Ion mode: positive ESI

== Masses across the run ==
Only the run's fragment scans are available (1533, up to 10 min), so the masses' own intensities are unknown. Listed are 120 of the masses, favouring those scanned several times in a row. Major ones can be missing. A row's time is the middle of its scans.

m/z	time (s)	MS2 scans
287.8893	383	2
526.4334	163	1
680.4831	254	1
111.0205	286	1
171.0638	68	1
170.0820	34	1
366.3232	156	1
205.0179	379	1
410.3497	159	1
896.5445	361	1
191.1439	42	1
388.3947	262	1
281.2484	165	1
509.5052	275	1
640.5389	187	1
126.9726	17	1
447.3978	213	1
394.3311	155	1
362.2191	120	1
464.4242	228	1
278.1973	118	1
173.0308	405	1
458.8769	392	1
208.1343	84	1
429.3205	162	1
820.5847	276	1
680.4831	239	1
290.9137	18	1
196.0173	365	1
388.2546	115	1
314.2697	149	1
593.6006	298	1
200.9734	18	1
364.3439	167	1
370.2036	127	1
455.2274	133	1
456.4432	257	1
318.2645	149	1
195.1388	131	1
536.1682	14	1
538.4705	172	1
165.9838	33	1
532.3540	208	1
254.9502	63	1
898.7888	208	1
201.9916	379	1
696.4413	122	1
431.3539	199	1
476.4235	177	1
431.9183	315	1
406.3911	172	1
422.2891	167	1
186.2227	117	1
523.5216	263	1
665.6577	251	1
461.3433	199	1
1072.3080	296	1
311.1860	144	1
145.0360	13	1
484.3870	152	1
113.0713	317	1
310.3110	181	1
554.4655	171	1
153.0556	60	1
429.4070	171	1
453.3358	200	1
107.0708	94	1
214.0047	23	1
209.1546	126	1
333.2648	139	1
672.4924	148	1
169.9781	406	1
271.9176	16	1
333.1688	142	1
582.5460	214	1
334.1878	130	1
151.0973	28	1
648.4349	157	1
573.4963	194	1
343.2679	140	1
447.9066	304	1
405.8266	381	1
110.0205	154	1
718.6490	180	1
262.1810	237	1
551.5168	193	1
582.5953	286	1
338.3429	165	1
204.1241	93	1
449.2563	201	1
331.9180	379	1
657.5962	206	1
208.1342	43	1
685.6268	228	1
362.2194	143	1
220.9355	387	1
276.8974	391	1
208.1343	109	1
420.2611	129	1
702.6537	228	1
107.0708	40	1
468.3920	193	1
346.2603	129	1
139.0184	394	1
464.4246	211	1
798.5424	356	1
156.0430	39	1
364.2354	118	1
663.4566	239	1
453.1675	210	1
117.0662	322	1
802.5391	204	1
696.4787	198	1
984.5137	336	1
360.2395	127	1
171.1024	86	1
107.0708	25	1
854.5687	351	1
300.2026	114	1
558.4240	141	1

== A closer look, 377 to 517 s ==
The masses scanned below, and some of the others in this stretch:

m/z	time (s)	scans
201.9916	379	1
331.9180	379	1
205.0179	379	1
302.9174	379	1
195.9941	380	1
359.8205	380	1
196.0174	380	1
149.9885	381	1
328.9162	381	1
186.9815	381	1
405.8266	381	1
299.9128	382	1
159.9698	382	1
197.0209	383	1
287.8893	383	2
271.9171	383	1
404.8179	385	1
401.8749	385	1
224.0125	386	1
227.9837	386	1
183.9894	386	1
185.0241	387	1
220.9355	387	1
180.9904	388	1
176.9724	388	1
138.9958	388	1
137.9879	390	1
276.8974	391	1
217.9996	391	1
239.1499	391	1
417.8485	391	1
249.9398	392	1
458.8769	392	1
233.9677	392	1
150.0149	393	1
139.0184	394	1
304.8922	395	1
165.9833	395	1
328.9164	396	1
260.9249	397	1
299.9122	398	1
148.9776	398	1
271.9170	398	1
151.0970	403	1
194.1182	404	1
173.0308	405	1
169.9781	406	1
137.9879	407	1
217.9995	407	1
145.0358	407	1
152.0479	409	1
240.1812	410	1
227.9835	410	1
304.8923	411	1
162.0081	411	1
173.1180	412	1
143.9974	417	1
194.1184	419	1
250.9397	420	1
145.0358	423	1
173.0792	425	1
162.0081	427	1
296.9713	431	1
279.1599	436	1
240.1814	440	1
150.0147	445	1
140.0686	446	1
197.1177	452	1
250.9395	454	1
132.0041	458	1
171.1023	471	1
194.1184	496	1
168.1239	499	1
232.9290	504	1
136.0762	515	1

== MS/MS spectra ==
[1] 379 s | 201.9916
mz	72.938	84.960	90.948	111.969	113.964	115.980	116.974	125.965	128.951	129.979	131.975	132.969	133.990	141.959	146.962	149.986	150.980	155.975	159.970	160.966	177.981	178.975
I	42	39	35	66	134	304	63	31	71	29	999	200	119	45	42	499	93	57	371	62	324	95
Likely inorganic or metal-containing ion.

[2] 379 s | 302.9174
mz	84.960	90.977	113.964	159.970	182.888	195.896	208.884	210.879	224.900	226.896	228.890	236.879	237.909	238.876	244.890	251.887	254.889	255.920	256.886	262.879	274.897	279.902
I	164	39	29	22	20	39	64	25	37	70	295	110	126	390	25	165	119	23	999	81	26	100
Likely inorganic or metal-containing ion.

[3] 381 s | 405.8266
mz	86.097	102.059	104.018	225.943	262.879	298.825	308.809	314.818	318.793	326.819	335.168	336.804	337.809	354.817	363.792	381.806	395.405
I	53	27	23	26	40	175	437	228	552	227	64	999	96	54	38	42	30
Likely inorganic or metal-containing ion.

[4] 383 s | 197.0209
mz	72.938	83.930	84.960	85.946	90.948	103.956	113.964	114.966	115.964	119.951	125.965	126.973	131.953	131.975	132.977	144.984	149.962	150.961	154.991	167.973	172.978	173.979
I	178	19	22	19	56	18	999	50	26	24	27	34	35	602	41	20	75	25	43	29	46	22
Likely inorganic or metal-containing ion.

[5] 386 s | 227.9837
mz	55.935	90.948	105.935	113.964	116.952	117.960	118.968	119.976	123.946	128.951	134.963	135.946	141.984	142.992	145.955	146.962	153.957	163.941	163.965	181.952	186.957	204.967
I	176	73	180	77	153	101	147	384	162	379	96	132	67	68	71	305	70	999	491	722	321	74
Likely inorganic or metal-containing ion.

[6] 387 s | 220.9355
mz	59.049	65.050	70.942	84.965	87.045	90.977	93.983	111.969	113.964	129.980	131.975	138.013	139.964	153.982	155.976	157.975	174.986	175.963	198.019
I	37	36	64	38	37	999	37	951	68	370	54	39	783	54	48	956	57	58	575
Likely inorganic or metal-containing ion.

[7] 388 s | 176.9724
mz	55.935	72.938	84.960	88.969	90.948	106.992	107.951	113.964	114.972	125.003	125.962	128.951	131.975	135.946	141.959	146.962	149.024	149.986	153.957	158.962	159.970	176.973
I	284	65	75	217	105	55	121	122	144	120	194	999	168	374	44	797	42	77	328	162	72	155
Likely inorganic or metal-containing ion.

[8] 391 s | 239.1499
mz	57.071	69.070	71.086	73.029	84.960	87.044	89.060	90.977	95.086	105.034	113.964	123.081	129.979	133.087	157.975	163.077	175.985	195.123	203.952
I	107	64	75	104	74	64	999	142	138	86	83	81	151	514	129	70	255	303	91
Tentatively pentaethylene glycol, OCCOCCOCCOCCOCCO (C10H22O6, [M+H]+).
Fragment ions:
- 195.123 C8H19O5+
- 133.087 C6H13O3+
- 123.081 C8H11O+
- 105.034 C7H5O+
- 95.086 C7H11+
- 89.060 C4H9O2+
- 87.044 C4H7O2+
- 73.029 C3H5O2+
- 71.086 C5H11+
- 69.070 C5H9+
- 57.071 C4H9+
Possible structures for C10H22O6 [M+H]+ (probability):
- pentaethylene glycol, OCCOCCOCCOCCOCCO (0.52)
- none of these (0.48)

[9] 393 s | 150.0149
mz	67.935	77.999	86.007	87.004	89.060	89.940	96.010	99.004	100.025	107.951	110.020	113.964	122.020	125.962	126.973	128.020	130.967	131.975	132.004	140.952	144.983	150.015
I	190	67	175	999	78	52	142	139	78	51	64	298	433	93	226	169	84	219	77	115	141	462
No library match. No formula scored well. Precursor loses CO to 122.020.

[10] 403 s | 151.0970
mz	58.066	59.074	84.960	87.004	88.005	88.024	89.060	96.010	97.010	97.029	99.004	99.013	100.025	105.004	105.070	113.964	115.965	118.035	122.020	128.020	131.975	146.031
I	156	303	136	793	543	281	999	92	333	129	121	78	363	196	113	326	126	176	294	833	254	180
Tentatively Triethylene glycol, OCCOCCOCCO (C6H14O4, [M+H]+). Some main peaks are unassigned, so the spectrum may be mixed.

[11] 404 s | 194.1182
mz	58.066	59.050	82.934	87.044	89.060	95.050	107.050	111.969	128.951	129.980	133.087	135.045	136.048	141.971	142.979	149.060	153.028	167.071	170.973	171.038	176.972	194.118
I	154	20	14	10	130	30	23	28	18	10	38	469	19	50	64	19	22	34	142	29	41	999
Ion formula C11H16NO2+; adduct and structure open.
Fragment ions:
- 194.118 precursor
- 149.060 C9H9O2+
- 135.045 C8H7O2+
- 107.050 C7H7O+
- 95.050 C6H7O+
- 59.050 C3H7O+
- 58.066 C3H8N+
Possible structures for C11H16NO2 [M]+ (probability):
- (4-carboxyphenyl)methyl-trimethylazanium, C[N+](C)(C)Cc1ccc(C(=O)O)cc1 (0.15)
- C[N+](C)(C)CC(=O)c1ccc(O)cc1 (in silico) (0.07)
- none of these (0.78)

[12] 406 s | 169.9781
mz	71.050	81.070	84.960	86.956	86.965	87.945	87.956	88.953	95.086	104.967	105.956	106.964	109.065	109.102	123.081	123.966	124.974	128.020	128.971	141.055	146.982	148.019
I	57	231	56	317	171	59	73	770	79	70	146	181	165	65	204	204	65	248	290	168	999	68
Likely inorganic or metal-containing ion. This scan alone may not settle the call.

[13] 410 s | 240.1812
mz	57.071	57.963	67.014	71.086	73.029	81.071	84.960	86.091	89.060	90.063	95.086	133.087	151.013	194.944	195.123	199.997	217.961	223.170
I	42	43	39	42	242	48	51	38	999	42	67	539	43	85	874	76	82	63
[M+NH4]+ of C10H22O5, probably 3,6,9,12-Tetraoxatetradecan-1-ol, CCOCCOCCOCCOCCO. Class: Organooxygen compounds.
Fragment ions:
- 195.123 C8H19O5+
- 95.086 C7H11+
- 89.060 C4H9O2+
- 81.071 C6H9+
- 73.029 C3H5O2+
- 71.086 C5H11+
- 57.071 C4H9+
Possible structures for C10H22O5 [M+NH4]+ (probability):
- 3,6,9,12-Tetraoxatetradecan-1-ol, CCOCCOCCOCCOCCO (0.72)
- none of these (0.28)

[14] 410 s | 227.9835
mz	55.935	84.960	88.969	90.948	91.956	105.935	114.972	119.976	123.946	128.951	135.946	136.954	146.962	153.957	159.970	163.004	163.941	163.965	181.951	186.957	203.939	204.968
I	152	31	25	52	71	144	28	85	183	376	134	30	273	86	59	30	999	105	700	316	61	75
Likely inorganic or metal-containing ion.

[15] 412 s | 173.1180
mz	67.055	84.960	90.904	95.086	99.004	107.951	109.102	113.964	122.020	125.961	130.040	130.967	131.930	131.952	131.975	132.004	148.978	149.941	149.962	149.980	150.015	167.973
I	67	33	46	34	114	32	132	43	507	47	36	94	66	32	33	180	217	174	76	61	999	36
Tentative composition C9H17O3+. The call may need more than this one scan. Some main peaks are unassigned, so the spectrum may be mixed.

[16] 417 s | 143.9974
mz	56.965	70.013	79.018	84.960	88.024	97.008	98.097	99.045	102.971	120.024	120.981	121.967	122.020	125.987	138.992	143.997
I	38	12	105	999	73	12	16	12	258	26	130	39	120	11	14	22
Likely inorganic or metal-containing ion.

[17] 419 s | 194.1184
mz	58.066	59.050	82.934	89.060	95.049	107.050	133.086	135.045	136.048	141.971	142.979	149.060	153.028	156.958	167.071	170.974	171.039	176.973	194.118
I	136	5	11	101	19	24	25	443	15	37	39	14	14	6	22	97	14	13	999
Ion formula C11H16NO2+; adduct and structure open.
Fragment ions:
- 194.118 precursor
- 135.045 C8H7O2+
- 107.050 C7H7O+
- 95.049 C6H7O+
- 58.066 C3H8N+
Possible structures for C11H16NO2 [M]+ (probability):
- (4-carboxyphenyl)methyl-trimethylazanium, C[N+](C)(C)Cc1ccc(C(=O)O)cc1 (0.15)
- C[N+](C)(C)CC(=O)c1ccc(O)cc1 (in silico) (0.07)
- none of these (0.78)

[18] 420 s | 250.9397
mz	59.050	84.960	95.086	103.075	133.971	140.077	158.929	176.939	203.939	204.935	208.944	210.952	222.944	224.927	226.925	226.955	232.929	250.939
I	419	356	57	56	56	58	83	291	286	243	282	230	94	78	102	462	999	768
Likely inorganic or metal-containing ion.

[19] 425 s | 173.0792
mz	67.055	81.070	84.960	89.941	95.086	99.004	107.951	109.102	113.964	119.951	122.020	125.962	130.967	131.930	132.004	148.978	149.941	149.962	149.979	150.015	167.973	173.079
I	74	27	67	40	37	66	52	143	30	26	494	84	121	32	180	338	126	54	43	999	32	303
Tentative composition C6H14NaO4+. This ion alone may not settle the call. Some main peaks are unassigned, so the spectrum may be mixed.

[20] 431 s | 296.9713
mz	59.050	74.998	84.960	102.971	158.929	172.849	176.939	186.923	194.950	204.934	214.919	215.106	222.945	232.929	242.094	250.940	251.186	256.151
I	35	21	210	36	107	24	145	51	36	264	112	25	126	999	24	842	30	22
Likely inorganic or metal-containing ion.

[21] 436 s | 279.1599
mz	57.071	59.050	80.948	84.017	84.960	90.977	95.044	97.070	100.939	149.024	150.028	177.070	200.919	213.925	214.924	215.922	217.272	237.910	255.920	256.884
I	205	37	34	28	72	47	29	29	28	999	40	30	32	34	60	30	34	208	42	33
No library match. Formula candidates: C16H23O4+, score 0.18. By mass alone: 57.071 C4H9+.

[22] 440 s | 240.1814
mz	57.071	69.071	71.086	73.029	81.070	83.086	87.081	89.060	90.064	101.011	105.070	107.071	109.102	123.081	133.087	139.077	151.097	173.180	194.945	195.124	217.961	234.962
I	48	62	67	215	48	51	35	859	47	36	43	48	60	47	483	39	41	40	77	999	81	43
Tentatively 3,6,9,12-Tetraoxatetradecan-1-ol, CCOCCOCCOCCOCCO or a related isomer (C10H22O5, [M+NH4]+).
Fragment ions:
- 195.124 C8H19O5+
- 151.097 C6H15O4+
- 123.081 C8H11O+
- 109.102 C8H13+
- 107.071 C4H11O3+
- 105.070 C8H9+
- 89.060 C4H9O2+
- 83.086 C6H11+
- 81.070 C6H9+
- 73.029 C3H5O2+
- 71.086 C5H11+
- 69.071 C5H9+
- 57.071 C4H9+
Possible structures for C10H22O5 [M+NH4]+ (probability):
- 3,6,9,12-Tetraoxatetradecan-1-ol, CCOCCOCCOCCOCCO (0.43)
- none of these (0.57)

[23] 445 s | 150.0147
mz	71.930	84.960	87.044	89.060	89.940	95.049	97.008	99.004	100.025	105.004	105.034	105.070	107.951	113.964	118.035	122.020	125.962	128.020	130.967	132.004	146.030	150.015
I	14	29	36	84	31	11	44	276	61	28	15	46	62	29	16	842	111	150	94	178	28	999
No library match. No formula scored well. Precursor loses H2O to 132.004, CO to 122.020.

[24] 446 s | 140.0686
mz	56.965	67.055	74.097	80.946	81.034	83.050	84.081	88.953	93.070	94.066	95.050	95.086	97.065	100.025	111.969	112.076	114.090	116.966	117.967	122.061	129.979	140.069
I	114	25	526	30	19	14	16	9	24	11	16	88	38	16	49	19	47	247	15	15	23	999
Tentative composition C5H11NNaO2+. The call may need more than this one scan.

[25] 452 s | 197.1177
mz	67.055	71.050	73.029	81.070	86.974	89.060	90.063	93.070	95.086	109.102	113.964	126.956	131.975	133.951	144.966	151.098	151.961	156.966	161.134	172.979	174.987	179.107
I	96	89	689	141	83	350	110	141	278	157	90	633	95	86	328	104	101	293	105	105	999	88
Tentative composition C11H17O3+. Some main peaks are unassigned, so the spectrum may be mixed.

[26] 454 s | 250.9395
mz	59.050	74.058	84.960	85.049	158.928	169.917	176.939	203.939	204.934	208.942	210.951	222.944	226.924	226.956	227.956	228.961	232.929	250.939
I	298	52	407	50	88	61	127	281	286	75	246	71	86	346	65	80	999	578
Likely inorganic or metal-containing ion.

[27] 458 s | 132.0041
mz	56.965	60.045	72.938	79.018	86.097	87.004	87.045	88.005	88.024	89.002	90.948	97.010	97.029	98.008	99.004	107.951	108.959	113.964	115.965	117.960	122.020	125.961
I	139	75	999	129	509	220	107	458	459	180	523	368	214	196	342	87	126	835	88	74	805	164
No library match. No formula scored well.

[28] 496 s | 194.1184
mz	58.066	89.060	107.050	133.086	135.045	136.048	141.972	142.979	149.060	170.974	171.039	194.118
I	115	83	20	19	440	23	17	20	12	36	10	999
Ion formula C11H16NO2+; adduct and structure open.
Fragment ions:
- 194.118 precursor
- 135.045 C8H7O2+
- 107.050 C7H7O+
- 58.066 C3H8N+
Possible structures for C11H16NO2 [M]+ (probability):
- (4-carboxyphenyl)methyl-trimethylazanium, C[N+](C)(C)Cc1ccc(C(=O)O)cc1 (0.15)
- C[N+](C)(C)CC(=O)c1ccc(O)cc1 (in silico) (0.07)
- none of these (0.78)

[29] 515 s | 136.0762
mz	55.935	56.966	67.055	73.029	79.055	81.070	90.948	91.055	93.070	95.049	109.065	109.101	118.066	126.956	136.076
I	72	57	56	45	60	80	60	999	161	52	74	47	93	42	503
Ion formula C8H10NO+; adduct and structure open.
Fragment ions:
- 136.076 precursor
- 118.066 C8H8N+
- 109.065 C7H9O+
- 95.049 C6H7O+
- 93.070 C7H9+
- 91.055 C7H7+
- 81.070 C6H9+
- 79.055 C6H7+
- 67.055 C5H7+

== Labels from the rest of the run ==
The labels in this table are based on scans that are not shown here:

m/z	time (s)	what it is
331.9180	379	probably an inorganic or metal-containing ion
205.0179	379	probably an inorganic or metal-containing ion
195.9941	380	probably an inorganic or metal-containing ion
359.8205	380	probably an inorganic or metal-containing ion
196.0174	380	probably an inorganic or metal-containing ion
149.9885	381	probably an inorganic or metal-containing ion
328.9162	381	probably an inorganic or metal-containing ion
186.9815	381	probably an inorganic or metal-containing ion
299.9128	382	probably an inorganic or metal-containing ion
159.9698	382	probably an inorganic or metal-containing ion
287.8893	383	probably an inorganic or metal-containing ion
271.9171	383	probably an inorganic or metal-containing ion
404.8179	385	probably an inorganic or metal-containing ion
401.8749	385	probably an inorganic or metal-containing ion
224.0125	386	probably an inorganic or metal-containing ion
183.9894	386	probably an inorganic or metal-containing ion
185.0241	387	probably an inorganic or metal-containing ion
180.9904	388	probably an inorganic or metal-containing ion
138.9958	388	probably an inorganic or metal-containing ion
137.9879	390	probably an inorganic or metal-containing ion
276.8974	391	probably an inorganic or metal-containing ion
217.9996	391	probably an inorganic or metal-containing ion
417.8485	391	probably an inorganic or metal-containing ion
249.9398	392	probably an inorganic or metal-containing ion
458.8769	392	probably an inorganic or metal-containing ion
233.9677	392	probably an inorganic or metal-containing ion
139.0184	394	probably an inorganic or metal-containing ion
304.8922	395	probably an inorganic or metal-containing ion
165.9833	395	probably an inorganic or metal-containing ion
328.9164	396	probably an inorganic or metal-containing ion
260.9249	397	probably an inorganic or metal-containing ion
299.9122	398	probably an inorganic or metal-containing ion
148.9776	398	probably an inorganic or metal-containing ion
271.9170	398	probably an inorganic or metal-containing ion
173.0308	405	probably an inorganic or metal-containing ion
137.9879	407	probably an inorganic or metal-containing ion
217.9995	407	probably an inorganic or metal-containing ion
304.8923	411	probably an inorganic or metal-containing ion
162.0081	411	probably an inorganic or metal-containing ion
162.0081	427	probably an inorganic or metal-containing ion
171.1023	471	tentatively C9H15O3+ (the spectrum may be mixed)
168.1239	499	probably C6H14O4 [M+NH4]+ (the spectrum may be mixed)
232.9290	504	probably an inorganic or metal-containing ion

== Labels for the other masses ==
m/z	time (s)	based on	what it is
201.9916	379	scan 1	probably an inorganic or metal-containing ion
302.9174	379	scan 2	probably an inorganic or metal-containing ion
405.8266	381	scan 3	probably an inorganic or metal-containing ion
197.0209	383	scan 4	probably an inorganic or metal-containing ion
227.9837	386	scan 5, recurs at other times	probably an inorganic or metal-containing ion (perhaps background, or a peak's tail)
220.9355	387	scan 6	probably an inorganic or metal-containing ion
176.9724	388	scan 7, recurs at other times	probably an inorganic or metal-containing ion (perhaps background, or a peak's tail)
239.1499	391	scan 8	tentatively pentaethylene glycol, C10H22O6 [M+H]+, usually a lab contaminant
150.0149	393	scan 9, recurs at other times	unassigned (perhaps background, or a peak's tail)
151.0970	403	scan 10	tentatively Triethylene glycol, C6H14O4 [M+H]+ (the spectrum may be mixed), usually a lab contaminant
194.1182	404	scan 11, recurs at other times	C11H16NO2+ (perhaps background, or a peak's tail)
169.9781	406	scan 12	probably an inorganic or metal-containing ion
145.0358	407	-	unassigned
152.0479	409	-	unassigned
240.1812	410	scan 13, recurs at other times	likely 3,6,9,12-Tetraoxatetradecan-1-ol, C10H22O5 [M+NH4]+, usually a lab contaminant (perhaps background, or a peak's tail)
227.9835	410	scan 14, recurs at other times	probably an inorganic or metal-containing ion (perhaps background, or a peak's tail)
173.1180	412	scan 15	tentatively C9H17O3+ (the spectrum may be mixed)
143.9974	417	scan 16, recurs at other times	probably an inorganic or metal-containing ion (perhaps background, or a peak's tail)
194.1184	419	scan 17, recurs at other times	C11H16NO2+ (perhaps background, or a peak's tail)
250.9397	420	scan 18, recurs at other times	probably an inorganic or metal-containing ion (perhaps background, or a peak's tail)
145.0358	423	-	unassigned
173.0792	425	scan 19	tentatively C6H14NaO4+ (the spectrum may be mixed)
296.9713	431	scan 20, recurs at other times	probably an inorganic or metal-containing ion (perhaps background, or a peak's tail)
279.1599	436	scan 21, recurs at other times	unassigned (perhaps background, or a peak's tail)
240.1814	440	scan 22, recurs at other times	tentatively 3,6,9,12-Tetraoxatetradecan-1-ol or an isomer, C10H22O5 [M+NH4]+, usually a lab contaminant (perhaps background, or a peak's tail)
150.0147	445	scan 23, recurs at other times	unassigned (perhaps background, or a peak's tail)
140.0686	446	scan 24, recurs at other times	tentatively C5H11NNaO2+ (perhaps background, or a peak's tail)
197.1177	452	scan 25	tentatively C11H17O3+ (the spectrum may be mixed)
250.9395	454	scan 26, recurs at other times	probably an inorganic or metal-containing ion (perhaps background, or a peak's tail)
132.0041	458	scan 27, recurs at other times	unassigned (perhaps background, or a peak's tail)
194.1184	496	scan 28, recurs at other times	C11H16NO2+ (perhaps background, or a peak's tail)
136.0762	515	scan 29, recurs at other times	C8H10NO+ (perhaps background, or a peak's tail)